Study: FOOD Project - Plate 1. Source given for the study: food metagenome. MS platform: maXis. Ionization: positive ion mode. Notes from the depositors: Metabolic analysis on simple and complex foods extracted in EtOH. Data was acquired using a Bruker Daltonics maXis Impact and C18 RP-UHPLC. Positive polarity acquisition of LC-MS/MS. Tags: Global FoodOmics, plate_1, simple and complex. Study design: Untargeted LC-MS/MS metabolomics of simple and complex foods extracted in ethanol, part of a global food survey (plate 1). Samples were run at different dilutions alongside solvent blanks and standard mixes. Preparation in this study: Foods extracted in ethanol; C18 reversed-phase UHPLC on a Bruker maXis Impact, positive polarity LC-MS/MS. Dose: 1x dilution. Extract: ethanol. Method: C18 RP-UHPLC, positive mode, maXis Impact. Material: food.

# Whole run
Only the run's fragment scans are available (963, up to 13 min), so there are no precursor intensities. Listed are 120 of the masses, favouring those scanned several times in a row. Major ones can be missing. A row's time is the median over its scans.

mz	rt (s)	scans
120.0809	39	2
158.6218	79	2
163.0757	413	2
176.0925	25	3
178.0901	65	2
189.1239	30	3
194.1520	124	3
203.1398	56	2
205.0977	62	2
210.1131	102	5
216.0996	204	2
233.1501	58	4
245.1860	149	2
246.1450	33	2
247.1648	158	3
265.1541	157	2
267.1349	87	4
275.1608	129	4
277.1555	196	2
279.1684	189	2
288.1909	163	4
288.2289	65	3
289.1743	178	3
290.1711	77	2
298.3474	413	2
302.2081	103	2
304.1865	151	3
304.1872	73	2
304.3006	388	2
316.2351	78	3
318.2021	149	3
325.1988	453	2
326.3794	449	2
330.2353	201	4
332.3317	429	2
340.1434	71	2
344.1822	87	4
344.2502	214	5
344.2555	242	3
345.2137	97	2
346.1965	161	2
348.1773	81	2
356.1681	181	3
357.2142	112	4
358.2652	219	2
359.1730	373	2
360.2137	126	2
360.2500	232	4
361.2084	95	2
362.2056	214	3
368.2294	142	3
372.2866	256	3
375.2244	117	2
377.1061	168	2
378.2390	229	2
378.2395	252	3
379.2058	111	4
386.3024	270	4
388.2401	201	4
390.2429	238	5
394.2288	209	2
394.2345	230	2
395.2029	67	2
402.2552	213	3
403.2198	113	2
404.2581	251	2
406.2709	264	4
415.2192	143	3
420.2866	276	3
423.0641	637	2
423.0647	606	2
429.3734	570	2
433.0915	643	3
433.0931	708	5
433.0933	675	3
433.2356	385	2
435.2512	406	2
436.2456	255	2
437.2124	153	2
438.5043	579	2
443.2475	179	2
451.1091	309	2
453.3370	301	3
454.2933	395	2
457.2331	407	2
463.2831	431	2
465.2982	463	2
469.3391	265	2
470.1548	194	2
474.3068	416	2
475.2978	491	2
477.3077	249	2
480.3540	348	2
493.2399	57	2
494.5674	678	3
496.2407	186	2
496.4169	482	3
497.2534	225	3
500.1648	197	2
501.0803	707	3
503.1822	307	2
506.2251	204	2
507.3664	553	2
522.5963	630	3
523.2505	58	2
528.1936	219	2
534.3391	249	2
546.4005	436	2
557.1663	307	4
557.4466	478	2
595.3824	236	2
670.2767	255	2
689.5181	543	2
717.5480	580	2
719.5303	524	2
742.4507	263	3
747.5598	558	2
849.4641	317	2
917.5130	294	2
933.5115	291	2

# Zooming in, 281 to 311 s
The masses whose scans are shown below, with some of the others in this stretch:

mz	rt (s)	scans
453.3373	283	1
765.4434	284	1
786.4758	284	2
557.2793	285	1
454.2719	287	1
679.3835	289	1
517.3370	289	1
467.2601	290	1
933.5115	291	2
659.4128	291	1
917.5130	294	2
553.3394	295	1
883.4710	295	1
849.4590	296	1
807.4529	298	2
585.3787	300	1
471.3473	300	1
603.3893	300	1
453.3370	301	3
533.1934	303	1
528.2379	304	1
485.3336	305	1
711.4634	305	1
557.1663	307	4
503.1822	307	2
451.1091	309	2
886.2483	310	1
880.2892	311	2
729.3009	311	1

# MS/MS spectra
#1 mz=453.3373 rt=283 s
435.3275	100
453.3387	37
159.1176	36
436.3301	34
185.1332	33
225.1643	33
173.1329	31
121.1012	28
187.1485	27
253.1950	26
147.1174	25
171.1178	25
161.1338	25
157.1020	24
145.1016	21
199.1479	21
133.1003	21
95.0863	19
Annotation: Mass differences fit H2O to 435.3275. Fragments with one fitting formula: 173.1329 C13H17+, 171.1178 C13H15+, 159.1176 C12H15+, 157.1020 C12H13+, 147.1174 C11H15+, 145.1016 C11H13+, 121.1012 C9H13+, 95.0863 C7H11+.

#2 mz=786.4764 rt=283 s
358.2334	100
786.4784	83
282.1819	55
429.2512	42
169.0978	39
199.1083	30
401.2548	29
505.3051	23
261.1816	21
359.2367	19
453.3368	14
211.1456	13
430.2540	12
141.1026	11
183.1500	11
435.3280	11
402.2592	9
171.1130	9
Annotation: Fragments with one fitting formula: 169.0978 C8H13N2O2+, 141.1026 C7H13N2O+.

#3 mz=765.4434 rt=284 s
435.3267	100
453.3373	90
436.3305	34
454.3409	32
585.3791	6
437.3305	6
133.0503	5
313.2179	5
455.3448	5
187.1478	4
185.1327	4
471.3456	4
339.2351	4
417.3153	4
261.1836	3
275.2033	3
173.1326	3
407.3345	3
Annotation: The ion is C41H65O13+. Estimated probability 0.99.
Peak assignments:
  133.0503: C5H9O4+
  187.1478: C14H19+
  313.2179: C21H29O2+
  435.3267: C30H43O2+
  453.3373: C30H45O3+
  585.3791: C35H53O7+

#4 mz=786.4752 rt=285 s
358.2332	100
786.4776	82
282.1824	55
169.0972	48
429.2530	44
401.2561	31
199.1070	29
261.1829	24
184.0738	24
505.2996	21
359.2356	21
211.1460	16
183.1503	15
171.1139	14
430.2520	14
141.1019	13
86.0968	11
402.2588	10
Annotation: Fragments with one fitting formula: 86.0968 C5H12N+.

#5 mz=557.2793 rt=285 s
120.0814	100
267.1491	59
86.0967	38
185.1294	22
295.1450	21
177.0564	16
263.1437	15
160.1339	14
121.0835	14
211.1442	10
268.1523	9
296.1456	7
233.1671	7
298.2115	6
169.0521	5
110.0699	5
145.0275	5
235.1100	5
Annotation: Fragments with one fitting formula: 160.1339 C8H18NO2+, 86.0967 C5H12N+. Often a marker: 86.0967 (leucine or isoleucine immonium); isomers are possible.

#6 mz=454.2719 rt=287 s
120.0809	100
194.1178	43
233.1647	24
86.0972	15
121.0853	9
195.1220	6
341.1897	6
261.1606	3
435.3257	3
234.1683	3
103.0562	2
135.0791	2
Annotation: Likely formula C26H35N3O4 ([M+H]+, ion C26H36N3O4+). Estimated probability 0.98.
Ranked candidates for C26H35N3O4 [M+H]+:
  CCOC(=O)C(Cc1ccccc1)NC(=O)C(CC(C)C)NC(=O)C(N)Cc1ccccc1 (in silico) (0.09)
  CCOC(=O)C(Cc1ccccc1)NC(=O)C(NC(=O)C(N)Cc1ccccc1)C(C)CC (in silico) (0.04)
  none of these (0.87)
Peak assignments:
  86.0972: C5H12N+
  194.1178: C11H16NO2+
  233.1647: C14H21N2O+
  341.1897: C25H25O+

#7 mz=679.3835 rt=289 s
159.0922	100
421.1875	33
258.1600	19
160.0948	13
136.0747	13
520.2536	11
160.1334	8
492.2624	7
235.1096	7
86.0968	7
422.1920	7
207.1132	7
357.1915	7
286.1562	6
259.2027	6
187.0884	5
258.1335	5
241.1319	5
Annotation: Fragments with one fitting formula: 160.1334 C8H18NO2+, 159.0922 C10H11N2+, 86.0968 C5H12N+. Often a marker: 159.0922 (tryptophan immonium); isomers are possible.

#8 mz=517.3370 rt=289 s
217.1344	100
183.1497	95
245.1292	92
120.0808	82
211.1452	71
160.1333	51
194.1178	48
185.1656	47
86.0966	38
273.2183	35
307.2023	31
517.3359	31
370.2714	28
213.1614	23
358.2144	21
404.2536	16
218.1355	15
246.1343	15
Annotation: Fragments with one fitting formula: 86.0966 C5H12N+. Often a marker: 86.0966 (leucine or isoleucine immonium); isomers are possible.

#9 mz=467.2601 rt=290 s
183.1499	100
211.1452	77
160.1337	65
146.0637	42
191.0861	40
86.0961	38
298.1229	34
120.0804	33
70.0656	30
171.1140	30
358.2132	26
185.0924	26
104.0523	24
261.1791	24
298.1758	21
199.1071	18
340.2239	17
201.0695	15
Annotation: Fragments with one fitting formula: 160.1337 C8H18NO2+, 86.0961 C5H12N+, 70.0656 C4H8N+. Often a marker: 86.0961 (leucine or isoleucine immonium), 70.0656 (proline immonium); isomers are possible.

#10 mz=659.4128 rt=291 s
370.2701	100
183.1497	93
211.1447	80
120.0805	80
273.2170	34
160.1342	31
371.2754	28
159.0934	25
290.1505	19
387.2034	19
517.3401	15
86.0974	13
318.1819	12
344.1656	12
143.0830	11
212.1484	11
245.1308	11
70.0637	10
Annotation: Tentative composition C34H55N6O7+. Estimated probability 0.68.
Ranked candidates for C34H54N6O7 [M+H]+:
  CC(C)CC(NC(=O)C1CCCN1)C(=O)NC(CO)C(=O)NC(Cc1ccccc1)C(=O)NC(CC(C)C)C(=O)NC(C=O)C(C)C (0.08)
  CC(C)CC(NC(=O)C(CC(C)C)NC(=O)C1CCCN1C(=O)C(N)Cc1ccccc1)C(=O)NC(C)C(=O)NC(C(=O)O)C(C)C (in silico) (0.05)
  none of these (0.87)
Peak assignments:
  86.0974: C5H12N+
  160.1342: C8H18NO2+
  183.1497: C10H19N2O+
  211.1447: C11H19N2O2+
  273.2170: C14H29N2O3+
  290.1505: C15H20N3O3+
  318.1819: C17H24N3O3+
  344.1656: C23H22NO2+
  370.2701: C19H36N3O4+
  387.2034: C20H27N4O4+
  517.3401: C28H45N4O5+

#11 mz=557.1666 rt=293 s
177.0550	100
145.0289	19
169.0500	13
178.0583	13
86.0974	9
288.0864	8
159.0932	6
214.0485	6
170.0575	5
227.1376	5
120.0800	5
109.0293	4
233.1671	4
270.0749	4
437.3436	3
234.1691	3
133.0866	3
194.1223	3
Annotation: The ion is C28H29O12+. Estimated probability 0.91.
Peak assignments:
  145.0289: C9H5O2+
  169.0500: C8H9O4+
  177.0550: C10H9O3+

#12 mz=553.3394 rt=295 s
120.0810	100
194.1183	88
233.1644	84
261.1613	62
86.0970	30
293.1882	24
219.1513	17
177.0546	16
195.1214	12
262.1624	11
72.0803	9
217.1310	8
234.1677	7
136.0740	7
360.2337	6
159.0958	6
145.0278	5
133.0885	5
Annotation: Likely formula C31H44N4O5 ([M+H]+, ion C31H45N4O5+). Estimated probability 0.75.
Ranked candidates for C31H44N4O5 [M+H]+:
  COC(=O)C(Cc1ccccc1)NC(=O)C(CC(C)C)NC(=O)C(Cc1ccccc1)NC(=O)CCCCCN (0.43)
  CCC(C)(C)OC(=O)NC(Cc1ccccc1)C(=O)NC(Cc1ccccc1)C(=O)NC(CC(C)C)C(=O)NC (0.03)
  CCCCCC(CC(=O)NOCc1ccccc1)C(=O)NC(CC(C)C)C(=O)NC(Cc1ccccc1)C(N)=O (0.03)
  none of these (0.51)
Peak assignments:
  72.0803: C4H10N+
  86.0970: C5H12N+
  145.0278: C9H5O2+
  177.0546: C10H9O3+
  194.1183: C11H16NO2+
  233.1644: C14H21N2O+
  261.1613: C15H21N2O2+
  293.1882: C19H23N3+•
  360.2337: C25H30NO+

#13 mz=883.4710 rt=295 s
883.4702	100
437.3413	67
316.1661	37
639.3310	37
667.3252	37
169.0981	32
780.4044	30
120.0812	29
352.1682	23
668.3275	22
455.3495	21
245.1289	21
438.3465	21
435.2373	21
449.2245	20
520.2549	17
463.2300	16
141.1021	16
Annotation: No confident match or formula.

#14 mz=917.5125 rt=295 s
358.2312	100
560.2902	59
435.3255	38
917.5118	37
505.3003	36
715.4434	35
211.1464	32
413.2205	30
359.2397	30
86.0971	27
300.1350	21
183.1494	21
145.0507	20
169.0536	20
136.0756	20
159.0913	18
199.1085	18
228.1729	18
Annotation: Fragments with one fitting formula: 159.0913 C10H11N2+, 86.0971 C5H12N+. Often a marker: 159.0913 (tryptophan immonium), 86.0971 (leucine or isoleucine immonium); isomers are possible.

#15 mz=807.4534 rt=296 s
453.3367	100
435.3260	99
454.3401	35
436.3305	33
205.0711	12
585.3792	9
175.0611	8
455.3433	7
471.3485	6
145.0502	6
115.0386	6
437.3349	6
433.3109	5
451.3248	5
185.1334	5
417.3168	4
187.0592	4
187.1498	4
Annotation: Tentative composition C43H67O14+. Estimated probability 0.50.
Peak assignments:
  115.0386: C5H7O3+
  145.0502: C6H9O4+
  175.0611: C7H11O5+
  185.1334: C14H17+
  205.0711: C8H13O6+
  417.3168: C30H41O+
  433.3109: C30H41O2+
  435.3260: C30H43O2+
  453.3367: C30H45O3+
  471.3485: C30H47O4+
  585.3792: C35H53O7+

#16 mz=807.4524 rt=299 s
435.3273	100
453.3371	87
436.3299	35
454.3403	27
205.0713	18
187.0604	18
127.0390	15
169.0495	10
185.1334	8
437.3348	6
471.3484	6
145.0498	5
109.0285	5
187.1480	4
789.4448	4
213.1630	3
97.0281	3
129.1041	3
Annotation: Tentative composition C43H67O14+. Estimated probability 0.50.
Peak assignments:
  109.0285: C6H5O2+
  127.0390: C6H7O3+
  145.0498: C6H9O4+
  169.0495: C8H9O4+
  185.1334: C14H17+
  187.0604: C8H11O5+
  205.0713: C8H13O6+
  435.3273: C30H43O2+
  453.3371: C30H45O3+
  471.3484: C30H47O4+

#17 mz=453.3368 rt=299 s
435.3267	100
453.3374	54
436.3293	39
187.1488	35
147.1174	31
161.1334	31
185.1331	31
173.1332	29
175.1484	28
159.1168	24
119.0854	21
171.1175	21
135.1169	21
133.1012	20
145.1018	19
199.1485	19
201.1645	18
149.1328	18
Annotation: The ion is C30H45O3+. Estimated probability 1.00.
Peak assignments:
  119.0854: C9H11+
  133.1012: C10H13+
  135.1169: C10H15+
  145.1018: C11H13+
  147.1174: C11H15+
  149.1328: C11H17+
  159.1168: C12H15+
  161.1334: C12H17+
  171.1175: C13H15+
  173.1332: C13H17+
  175.1484: C13H19+
  185.1331: C14H17+
  187.1488: C14H19+
  199.1485: C15H19+
  201.1645: C15H21+
  435.3267: C30H43O2+
  453.3374: precursor

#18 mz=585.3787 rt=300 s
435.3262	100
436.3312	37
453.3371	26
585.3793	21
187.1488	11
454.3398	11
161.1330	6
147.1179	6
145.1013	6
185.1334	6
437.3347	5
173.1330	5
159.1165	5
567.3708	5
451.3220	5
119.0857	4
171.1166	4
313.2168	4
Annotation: The ion is C35H53O7+. Estimated probability 0.95.
Peak assignments:
  119.0857: C9H11+
  145.1013: C11H13+
  147.1179: C11H15+
  159.1165: C12H15+
  161.1330: C12H17+
  171.1166: C13H15+
  173.1330: C13H17+
  185.1334: C14H17+
  187.1488: C14H19+
  313.2168: C21H29O2+
  435.3262: C30H43O2+
  451.3220: C30H43O3+
  453.3371: C30H45O3+
  567.3708: C35H51O6+
  585.3793: precursor

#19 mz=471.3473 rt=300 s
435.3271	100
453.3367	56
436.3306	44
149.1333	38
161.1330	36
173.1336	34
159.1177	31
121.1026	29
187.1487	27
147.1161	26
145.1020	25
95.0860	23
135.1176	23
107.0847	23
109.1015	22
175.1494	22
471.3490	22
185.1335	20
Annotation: Likely formula C30H46O4 ([M+H]+, ion C30H47O4+). Estimated probability 0.84.
Peak assignments:
  95.0860: C7H11+
  109.1015: C8H13+
  135.1176: C10H15+
  145.1020: C11H13+
  149.1333: C11H17+
  159.1177: C12H15+
  161.1330: C12H17+
  173.1336: C13H17+
  175.1494: C13H19+
  185.1335: C14H17+
  187.1487: C14H19+
  435.3271: C30H43O2+
  453.3367: C30H45O3+
  471.3490: precursor

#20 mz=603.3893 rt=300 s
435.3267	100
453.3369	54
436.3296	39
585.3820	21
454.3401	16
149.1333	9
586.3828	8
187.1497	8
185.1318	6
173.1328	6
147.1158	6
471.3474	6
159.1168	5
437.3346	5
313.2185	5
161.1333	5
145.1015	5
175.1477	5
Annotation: The ion is C35H55O8+. Estimated probability 0.95.
Peak assignments:
  145.1015: C11H13+
  149.1333: C11H17+
  159.1168: C12H15+
  161.1333: C12H17+
  173.1328: C13H17+
  175.1477: C13H19+
  435.3267: C30H43O2+
  453.3369: C30H45O3+
  471.3474: C30H47O4+
  585.3820: C35H53O7+

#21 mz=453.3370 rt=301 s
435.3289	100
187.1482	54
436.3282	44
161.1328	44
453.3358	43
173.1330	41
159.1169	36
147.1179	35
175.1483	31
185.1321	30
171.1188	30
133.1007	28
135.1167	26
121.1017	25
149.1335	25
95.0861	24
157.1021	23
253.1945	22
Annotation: Elutes with scan 19, and together they fit one molecule, C30H46O4, as [M+H]+ there and [M+H-H2O]+ here. So this ion is probably C30H45O3+.
Peak assignments:
  95.0861: C7H11+
  121.1017: C9H13+
  133.1007: C10H13+
  135.1167: C10H15+
  147.1179: C11H15+
  149.1335: C11H17+
  157.1021: C12H13+
  159.1169: C12H15+
  161.1328: C12H17+
  173.1330: C13H17+
  175.1483: C13H19+
  185.1321: C14H17+
  187.1482: C14H19+
  253.1945: C19H25+
  453.3358: precursor

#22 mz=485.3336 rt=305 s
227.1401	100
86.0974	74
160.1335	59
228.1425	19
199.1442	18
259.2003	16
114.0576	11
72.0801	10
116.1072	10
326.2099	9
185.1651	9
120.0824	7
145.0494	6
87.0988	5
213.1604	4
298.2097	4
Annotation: Fragments with one fitting formula: 160.1335 C8H18NO2+, 116.1072 C6H14NO+.

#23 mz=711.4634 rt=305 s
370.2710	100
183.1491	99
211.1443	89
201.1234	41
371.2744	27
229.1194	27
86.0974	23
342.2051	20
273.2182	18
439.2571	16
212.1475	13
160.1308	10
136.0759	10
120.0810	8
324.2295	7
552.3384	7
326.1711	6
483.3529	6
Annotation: Fragments with one fitting formula: 136.0759 C8H10NO+.

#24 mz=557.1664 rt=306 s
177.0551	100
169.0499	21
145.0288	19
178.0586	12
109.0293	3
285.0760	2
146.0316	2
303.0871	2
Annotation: The ion is C28H29O12+. Estimated probability 0.91. Class: Cinnamic acids and derivatives.
Peak assignments:
  145.0288: C9H5O2+
  169.0499: C8H9O4+
  177.0551: C10H9O3+

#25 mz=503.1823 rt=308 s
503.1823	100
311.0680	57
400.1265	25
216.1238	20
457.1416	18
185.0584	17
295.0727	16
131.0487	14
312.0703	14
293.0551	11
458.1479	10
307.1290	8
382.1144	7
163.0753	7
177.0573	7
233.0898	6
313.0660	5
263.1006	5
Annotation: Mass differences fit C2H6O to 457.1416.

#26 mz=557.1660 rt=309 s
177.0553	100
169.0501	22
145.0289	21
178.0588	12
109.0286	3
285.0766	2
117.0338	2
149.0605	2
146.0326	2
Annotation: The ion is C28H29O12+. Estimated probability 0.91. Class: Cinnamic acids and derivatives.
Peak assignments:
  145.0289: C9H5O2+
  169.0501: C8H9O4+
  177.0553: C10H9O3+

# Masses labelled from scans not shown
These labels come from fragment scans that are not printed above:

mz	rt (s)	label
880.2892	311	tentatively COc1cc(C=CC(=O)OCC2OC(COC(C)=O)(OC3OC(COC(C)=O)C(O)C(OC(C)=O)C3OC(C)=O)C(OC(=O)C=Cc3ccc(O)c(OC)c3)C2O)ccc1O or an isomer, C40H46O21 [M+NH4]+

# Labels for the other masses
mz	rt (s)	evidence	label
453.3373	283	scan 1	unknown
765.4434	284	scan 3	C41H65O13+
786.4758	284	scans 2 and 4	unknown
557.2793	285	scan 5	unknown
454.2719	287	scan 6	probably C26H35N3O4 [M+H]+
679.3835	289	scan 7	unknown
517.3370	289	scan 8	unknown
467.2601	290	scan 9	unknown
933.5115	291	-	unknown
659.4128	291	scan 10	tentatively C34H55N6O7+
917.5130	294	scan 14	unknown
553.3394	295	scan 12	probably C31H44N4O5 [M+H]+
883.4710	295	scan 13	unknown
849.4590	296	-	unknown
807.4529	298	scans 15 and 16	tentatively C43H67O14+
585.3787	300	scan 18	C35H53O7+
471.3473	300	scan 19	probably C30H46O4 [M+H]+
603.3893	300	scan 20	C35H55O8+
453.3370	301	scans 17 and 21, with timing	probably [M+H-H2O]+ of the molecule that gives 471.3473 (C30H46O4)
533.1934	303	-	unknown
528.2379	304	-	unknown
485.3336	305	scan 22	unknown
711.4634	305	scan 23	unknown
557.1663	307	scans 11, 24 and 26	C28H29O12+
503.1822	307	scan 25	unknown
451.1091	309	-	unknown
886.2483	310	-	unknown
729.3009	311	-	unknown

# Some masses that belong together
- At 300 s, 2 masses probably come from one molecule, C30H46O4: 471.3473 [M+H]+ and 453.3370 [M+H-H2O]+.